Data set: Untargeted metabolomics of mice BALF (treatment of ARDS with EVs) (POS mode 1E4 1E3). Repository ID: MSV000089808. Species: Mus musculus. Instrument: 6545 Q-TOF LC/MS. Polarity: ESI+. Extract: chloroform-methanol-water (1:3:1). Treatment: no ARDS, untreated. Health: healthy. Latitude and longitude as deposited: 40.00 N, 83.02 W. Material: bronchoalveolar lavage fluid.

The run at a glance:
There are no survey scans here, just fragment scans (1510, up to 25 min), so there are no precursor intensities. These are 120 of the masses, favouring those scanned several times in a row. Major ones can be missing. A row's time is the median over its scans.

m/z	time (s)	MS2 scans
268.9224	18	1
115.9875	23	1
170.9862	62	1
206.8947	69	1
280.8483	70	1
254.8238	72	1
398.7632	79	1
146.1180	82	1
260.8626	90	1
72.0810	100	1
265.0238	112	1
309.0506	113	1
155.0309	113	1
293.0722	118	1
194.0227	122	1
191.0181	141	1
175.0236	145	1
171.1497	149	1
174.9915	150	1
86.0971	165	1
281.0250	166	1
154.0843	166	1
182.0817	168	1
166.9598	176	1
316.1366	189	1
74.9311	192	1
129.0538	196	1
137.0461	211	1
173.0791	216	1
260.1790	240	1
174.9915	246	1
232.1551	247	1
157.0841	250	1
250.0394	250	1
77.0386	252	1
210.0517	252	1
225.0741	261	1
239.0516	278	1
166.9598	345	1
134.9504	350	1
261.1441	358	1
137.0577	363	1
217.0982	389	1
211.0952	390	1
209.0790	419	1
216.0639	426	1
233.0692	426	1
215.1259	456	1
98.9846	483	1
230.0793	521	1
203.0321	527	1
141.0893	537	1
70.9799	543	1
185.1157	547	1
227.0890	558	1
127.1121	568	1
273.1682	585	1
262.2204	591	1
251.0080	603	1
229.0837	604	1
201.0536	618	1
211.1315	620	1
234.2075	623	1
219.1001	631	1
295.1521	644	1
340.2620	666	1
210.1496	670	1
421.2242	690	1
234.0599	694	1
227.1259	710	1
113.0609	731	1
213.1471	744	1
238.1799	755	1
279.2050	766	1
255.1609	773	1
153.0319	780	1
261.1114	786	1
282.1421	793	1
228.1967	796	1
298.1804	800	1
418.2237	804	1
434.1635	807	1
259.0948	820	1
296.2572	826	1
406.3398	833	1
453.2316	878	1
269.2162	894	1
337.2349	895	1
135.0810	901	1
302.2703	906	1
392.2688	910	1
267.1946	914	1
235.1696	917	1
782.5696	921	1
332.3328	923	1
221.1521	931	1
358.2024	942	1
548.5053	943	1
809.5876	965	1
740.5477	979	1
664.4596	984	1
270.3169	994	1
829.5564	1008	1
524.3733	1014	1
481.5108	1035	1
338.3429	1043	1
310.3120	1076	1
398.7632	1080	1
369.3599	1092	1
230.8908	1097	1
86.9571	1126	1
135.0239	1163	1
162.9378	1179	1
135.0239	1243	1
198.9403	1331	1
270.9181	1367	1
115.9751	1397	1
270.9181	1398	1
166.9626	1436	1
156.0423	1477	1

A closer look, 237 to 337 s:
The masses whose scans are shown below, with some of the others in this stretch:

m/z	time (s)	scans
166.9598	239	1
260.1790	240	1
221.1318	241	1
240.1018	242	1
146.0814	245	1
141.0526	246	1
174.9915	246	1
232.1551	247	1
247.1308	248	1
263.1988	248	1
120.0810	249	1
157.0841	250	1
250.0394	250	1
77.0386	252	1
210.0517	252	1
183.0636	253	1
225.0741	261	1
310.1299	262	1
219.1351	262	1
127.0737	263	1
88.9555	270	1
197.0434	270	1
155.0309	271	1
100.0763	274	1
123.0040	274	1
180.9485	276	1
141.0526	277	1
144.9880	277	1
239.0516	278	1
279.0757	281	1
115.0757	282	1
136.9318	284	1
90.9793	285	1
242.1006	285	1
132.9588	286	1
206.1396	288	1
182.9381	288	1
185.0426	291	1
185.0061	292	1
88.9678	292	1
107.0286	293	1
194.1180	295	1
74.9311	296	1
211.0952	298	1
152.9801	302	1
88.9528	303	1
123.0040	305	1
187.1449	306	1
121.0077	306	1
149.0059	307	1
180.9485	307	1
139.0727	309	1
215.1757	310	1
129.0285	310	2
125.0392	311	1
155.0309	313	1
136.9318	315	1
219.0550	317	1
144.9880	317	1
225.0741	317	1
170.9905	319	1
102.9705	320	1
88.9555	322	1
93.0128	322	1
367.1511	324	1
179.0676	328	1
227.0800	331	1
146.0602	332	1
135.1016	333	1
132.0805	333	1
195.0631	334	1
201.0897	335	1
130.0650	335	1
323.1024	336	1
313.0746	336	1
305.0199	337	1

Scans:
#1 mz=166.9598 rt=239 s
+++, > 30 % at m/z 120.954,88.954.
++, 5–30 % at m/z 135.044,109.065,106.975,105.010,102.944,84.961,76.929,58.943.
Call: Likely inorganic or metal-containing ion. Estimated probability 0.65.

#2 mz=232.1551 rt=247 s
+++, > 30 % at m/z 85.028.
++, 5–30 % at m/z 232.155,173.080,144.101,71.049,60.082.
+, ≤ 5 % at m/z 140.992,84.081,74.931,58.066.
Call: Lipid CAR 4:0 (C11H22NO4, [M]+), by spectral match. Compound class: acylcarnitine.
Assigned peaks: 60.082: C3H10N+ | 71.049: C4H7O+ | 85.028: C4H5O2+ | 173.080: C8H13O4+ loss of C3H9N | 232.155: C11H22NO4+ (precursor)

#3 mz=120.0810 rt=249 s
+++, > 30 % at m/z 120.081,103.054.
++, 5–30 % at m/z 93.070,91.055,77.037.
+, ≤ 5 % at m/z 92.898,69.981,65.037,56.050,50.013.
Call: The ion is C8H10N+. Estimated probability 1.00.
Assigned peaks: 56.050: C3H6N+ loss of C5H4 | 91.055: C7H7+ loss of CH3N | 93.070: C7H9+ loss of HCN | 103.054: C8H7+ loss of NH3 | 120.081: C8H10N+ (precursor)

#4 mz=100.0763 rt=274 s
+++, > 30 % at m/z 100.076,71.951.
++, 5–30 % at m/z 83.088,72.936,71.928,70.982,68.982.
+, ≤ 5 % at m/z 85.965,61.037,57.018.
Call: Best ion formula, uncertain: C5H10NO+. A better scan would help confirm this.

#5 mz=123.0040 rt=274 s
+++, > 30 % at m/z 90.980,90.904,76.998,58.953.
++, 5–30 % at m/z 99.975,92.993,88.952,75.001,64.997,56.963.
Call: Likely inorganic or metal-containing ion. A better scan would help confirm this. Estimated probability 0.78.

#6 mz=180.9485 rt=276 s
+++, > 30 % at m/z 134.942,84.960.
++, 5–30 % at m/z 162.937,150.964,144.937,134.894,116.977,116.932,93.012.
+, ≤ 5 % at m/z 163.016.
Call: Likely inorganic or metal-containing ion. Estimated probability 0.80.

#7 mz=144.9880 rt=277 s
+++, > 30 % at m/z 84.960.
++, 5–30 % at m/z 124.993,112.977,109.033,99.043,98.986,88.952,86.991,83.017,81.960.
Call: Likely inorganic or metal-containing ion. Estimated probability 0.80.

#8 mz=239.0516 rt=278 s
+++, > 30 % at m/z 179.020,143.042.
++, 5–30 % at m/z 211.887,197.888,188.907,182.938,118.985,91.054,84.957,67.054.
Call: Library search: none. No formula scored well.

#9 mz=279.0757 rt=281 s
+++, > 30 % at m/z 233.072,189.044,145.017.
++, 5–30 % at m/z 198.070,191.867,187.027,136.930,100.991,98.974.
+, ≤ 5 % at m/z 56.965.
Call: Likely metal adduct ion. Estimated probability 0.82.

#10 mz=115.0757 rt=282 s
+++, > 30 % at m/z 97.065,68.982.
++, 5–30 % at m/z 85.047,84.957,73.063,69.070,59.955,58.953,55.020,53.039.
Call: Likely formula C6H10O2 ([M+H]+, ion C6H11O2+). Much of the strong signal is not assigned to this ion.

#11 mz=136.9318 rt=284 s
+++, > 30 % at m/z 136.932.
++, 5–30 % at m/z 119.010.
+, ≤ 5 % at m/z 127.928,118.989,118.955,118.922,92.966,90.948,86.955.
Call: Likely inorganic or metal-containing ion. Estimated probability 0.80.

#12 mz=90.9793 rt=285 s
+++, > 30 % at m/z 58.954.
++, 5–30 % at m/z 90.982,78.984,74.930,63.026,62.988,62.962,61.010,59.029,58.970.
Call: Likely inorganic or metal-containing ion. Estimated probability 0.80.

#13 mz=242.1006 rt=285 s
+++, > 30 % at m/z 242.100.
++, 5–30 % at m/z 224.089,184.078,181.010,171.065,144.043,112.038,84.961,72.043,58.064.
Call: Best ion formula, uncertain: C9H17NNaO5+. A better scan would help confirm this.

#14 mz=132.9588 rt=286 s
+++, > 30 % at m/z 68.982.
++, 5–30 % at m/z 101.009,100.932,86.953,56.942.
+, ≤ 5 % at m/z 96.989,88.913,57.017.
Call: Likely inorganic or metal-containing ion. Estimated probability 0.80.

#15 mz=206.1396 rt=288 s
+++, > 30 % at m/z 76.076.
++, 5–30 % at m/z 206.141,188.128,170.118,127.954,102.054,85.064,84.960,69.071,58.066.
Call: [M+H]+, C9H19NO4, CC(C)(CO)C(O)C(=O)NCCCO, Dexpanthenol [level 2]. (Fatty Acyls).
Assigned peaks: 58.066: C3H8N+ | 76.076: C3H10NO+ | 85.064: C5H9O+ | 170.118: C9H16NO2+ loss of 2 H2O | 188.128: C9H18NO3+ loss of H2O

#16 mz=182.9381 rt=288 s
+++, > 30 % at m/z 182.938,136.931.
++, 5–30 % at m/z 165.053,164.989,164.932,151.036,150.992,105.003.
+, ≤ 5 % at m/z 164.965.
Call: Best ion formula, uncertain: C5H2ClNaO2P+. A better scan would help confirm this. Estimated probability 0.71.

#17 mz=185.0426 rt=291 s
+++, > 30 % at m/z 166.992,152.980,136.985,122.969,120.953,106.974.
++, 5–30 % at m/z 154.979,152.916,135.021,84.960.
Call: Best ion formula, uncertain: C6H10NaO5+. Much of the strong signal is not assigned to this ion.

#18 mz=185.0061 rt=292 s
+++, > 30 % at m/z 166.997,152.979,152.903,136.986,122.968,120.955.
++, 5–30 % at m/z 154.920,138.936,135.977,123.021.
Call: Likely inorganic or metal-containing ion. Estimated probability 0.80.

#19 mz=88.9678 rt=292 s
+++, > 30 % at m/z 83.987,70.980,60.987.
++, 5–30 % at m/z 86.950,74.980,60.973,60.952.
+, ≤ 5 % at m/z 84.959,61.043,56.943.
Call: Likely inorganic or metal-containing ion. Estimated probability 0.80.

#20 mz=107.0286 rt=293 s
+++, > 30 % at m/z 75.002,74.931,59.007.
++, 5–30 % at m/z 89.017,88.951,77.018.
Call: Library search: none. No formula scored well. Neutral losses: H2O to 89.017, CH4O to 75.002.

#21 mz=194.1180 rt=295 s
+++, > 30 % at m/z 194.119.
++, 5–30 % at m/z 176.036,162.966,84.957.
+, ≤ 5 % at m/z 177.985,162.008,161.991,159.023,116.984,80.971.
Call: The ion is C11H16NO2+. A better scan would help confirm this.

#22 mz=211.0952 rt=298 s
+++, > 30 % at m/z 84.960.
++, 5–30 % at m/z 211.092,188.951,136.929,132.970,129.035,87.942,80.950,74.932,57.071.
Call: Best ion formula, uncertain: C9H16NaO4+. This ion alone may not settle the call. Much of the strong signal is not assigned to this ion.

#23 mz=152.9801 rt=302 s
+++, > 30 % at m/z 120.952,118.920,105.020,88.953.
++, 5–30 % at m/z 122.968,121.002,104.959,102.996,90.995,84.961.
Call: Likely inorganic or metal-containing ion. Estimated probability 0.80.

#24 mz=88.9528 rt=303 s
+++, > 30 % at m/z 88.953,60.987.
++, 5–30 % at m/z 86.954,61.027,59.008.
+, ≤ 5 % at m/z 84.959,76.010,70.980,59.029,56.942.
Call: Likely inorganic or metal-containing ion. Estimated probability 0.80.

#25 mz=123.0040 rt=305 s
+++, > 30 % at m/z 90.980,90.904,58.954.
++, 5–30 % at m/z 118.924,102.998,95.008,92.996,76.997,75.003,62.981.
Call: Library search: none. No formula scored well. Neutral losses: CO to 95.008, CH2O2 to 76.997.

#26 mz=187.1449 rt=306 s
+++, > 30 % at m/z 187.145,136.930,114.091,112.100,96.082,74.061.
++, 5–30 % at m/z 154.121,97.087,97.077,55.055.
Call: Likely formula C9H18N2O2 ([M+H]+, ion C9H19N2O2+). Estimated probability 0.88.
Chance of each structure for C9H18N2O2 [M+H]+: CC1(C)CC(=NO)CC(C)(C)N1O, p=25% | 5-ethyl-3-hydroxy-2,2,4,4-tetramethyl-1-oxidoimidazol-1-ium, CCC1=[N+]([O-])C(C)(C)N(O)C1(C)C, p=11% | 3-hydroxy-2,2,4,4,6-pentamethyl-1-oxido-5H-pyrimidin-1-ium, CC1=[N+]([O-])C(C)(C)N(O)C(C)(C)C1, p=7% | CC1=[N+]([O-])C(C)C(C)N(O)C1(C)C, p=5% | other, p=52%
Assigned peaks: 55.055: C4H7+ | 74.061: C3H8NO+ | 114.091: C6H12NO+ loss of C3H7NO | 187.145: C9H19N2O2+ (precursor)

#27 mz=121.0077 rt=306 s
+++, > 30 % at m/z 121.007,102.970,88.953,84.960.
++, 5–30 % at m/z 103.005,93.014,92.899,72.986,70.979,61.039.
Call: Likely inorganic or metal-containing ion. Estimated probability 0.80.

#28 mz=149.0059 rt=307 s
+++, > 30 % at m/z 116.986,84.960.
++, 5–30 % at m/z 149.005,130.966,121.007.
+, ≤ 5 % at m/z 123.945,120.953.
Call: Likely inorganic or metal-containing ion. Estimated probability 0.80.

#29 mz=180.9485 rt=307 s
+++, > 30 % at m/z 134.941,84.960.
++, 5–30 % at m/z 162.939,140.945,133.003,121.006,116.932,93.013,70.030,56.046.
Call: Likely inorganic or metal-containing ion. Estimated probability 0.80.

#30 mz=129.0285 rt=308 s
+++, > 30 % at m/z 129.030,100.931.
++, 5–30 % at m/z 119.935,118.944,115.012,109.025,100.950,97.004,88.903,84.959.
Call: Likely inorganic or metal-containing ion. A better scan would help confirm this. Estimated probability 0.72.

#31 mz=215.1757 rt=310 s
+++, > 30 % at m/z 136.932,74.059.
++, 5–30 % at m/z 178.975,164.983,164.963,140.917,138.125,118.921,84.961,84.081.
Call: Best ion formula, uncertain: C11H23N2O2+. This spectrum alone may not be enough to confirm it. Much of the strong signal is not assigned to this ion.

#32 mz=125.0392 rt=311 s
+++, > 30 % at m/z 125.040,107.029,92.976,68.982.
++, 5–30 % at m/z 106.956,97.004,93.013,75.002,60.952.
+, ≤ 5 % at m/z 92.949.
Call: Likely aluminium adduct ion: AlC2H10O4+. Estimated probability 0.79.

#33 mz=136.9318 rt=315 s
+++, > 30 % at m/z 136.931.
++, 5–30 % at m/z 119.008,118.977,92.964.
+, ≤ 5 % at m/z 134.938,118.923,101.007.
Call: Likely inorganic or metal-containing ion. Estimated probability 0.80.

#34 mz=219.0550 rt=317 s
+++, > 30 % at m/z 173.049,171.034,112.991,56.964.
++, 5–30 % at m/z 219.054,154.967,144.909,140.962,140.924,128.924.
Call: Likely calcium adduct ion: CaC7H15O5+. Estimated probability 0.93.

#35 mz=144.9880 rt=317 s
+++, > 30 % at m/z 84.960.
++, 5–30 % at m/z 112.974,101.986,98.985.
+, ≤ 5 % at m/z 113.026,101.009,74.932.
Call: Likely inorganic or metal-containing ion. Estimated probability 0.80.

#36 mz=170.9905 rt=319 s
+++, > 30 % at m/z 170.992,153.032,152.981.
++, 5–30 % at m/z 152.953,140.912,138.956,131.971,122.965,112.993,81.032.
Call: Likely inorganic or metal-containing ion. Estimated probability 0.65.

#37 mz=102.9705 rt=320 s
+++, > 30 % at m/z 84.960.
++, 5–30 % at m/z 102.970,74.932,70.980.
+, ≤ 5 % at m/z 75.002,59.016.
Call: Likely inorganic or metal-containing ion. Estimated probability 0.80.

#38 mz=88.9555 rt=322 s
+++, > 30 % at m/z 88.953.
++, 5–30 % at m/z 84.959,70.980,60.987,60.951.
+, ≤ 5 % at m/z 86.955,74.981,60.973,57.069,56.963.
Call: Likely inorganic or metal-containing ion. Estimated probability 0.80.

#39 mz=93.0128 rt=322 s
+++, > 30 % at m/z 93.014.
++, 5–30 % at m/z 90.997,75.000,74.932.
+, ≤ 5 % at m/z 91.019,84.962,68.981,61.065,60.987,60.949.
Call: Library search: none. No formula scored well. Neutral losses: CH4O to 60.987.

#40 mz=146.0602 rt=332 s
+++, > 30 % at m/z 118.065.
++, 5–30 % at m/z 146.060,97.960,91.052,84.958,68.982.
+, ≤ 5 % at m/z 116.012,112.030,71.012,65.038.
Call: The ion is C9H8NO+. A better scan would help confirm this. Estimated probability 0.97.
Assigned peaks: 65.038: C5H5+ loss of C4H3NO | 118.065: C8H8N+ loss of CO | 146.060: C9H8NO+ (precursor)

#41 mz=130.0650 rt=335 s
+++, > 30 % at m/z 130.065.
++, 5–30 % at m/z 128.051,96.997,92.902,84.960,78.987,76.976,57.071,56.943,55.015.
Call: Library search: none. No formula scored well.

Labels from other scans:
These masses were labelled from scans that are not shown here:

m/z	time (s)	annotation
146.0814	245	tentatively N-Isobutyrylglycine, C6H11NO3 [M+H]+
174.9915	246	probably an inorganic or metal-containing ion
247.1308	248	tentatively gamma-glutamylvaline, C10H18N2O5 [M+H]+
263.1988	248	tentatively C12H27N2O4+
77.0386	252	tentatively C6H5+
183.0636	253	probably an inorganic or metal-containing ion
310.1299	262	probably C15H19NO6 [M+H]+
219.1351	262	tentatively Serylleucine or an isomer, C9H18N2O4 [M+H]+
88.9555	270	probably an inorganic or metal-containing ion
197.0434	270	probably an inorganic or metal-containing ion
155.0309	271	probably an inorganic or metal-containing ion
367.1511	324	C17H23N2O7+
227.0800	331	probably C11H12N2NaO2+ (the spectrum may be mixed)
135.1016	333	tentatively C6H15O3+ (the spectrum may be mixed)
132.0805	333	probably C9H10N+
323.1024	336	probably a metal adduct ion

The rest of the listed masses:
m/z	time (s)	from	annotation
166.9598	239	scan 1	probably an inorganic or metal-containing ion
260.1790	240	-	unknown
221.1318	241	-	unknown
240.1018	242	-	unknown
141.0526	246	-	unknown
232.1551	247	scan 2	putatively CAR 4:0, C11H22NO4 [M]+
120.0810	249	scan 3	C8H10N+
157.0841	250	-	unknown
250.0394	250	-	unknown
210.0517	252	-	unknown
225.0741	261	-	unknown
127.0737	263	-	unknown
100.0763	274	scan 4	tentatively C5H10NO+
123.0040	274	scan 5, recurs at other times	probably an inorganic or metal-containing ion (perhaps background, or a peak's tail)
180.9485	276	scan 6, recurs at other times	probably an inorganic or metal-containing ion (perhaps background, or a peak's tail)
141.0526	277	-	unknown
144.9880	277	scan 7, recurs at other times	probably an inorganic or metal-containing ion (perhaps background, or a peak's tail)
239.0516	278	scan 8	unknown
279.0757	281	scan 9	probably a metal adduct ion
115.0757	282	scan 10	probably C6H10O2 [M+H]+ (the spectrum may be mixed)
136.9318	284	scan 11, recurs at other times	probably an inorganic or metal-containing ion (perhaps background, or a peak's tail)
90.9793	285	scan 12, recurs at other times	probably an inorganic or metal-containing ion (perhaps background, or a peak's tail)
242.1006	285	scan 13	tentatively C9H17NNaO5+
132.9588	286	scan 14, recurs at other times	probably an inorganic or metal-containing ion (perhaps background, or a peak's tail)
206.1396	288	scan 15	putatively Dexpanthenol, C9H19NO4 [M+H]+
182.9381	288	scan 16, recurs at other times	tentatively C5H2ClNaO2P+ (perhaps background, or a peak's tail)
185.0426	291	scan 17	tentatively C6H10NaO5+ (the spectrum may be mixed)
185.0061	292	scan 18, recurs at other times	probably an inorganic or metal-containing ion (perhaps background, or a peak's tail)
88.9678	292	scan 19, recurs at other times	probably an inorganic or metal-containing ion (perhaps background, or a peak's tail)
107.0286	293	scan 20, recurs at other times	unknown (perhaps background, or a peak's tail)
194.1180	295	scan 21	probably C11H16NO2+
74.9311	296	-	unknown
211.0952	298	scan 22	tentatively C9H16NaO4+ (the spectrum may be mixed)
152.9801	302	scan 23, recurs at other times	probably an inorganic or metal-containing ion (perhaps background, or a peak's tail)
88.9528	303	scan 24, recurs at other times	probably an inorganic or metal-containing ion (perhaps background, or a peak's tail)
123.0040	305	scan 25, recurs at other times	unknown (perhaps background, or a peak's tail)
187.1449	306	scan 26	probably C9H18N2O2 [M+H]+
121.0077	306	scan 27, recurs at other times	probably an inorganic or metal-containing ion (perhaps background, or a peak's tail)
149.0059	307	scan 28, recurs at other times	probably an inorganic or metal-containing ion (perhaps background, or a peak's tail)
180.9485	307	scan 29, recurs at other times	probably an inorganic or metal-containing ion (perhaps background, or a peak's tail)
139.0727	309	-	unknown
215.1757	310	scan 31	tentatively C11H23N2O2+ (the spectrum may be mixed)
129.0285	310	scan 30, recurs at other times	probably an inorganic or metal-containing ion (perhaps background, or a peak's tail)
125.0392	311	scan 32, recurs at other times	probably an aluminium adduct ion (perhaps background, or a peak's tail)
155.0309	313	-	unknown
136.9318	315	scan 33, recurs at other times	probably an inorganic or metal-containing ion (perhaps background, or a peak's tail)
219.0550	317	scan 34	probably a calcium adduct ion
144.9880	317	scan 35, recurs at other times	probably an inorganic or metal-containing ion (perhaps background, or a peak's tail)
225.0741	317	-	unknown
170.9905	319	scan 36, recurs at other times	probably an inorganic or metal-containing ion (perhaps background, or a peak's tail)
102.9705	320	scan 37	probably an inorganic or metal-containing ion
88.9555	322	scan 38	probably an inorganic or metal-containing ion
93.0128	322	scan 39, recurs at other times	unknown (perhaps background, or a peak's tail)
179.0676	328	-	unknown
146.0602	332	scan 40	probably C9H8NO+
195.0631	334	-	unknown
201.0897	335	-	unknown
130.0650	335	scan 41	unknown
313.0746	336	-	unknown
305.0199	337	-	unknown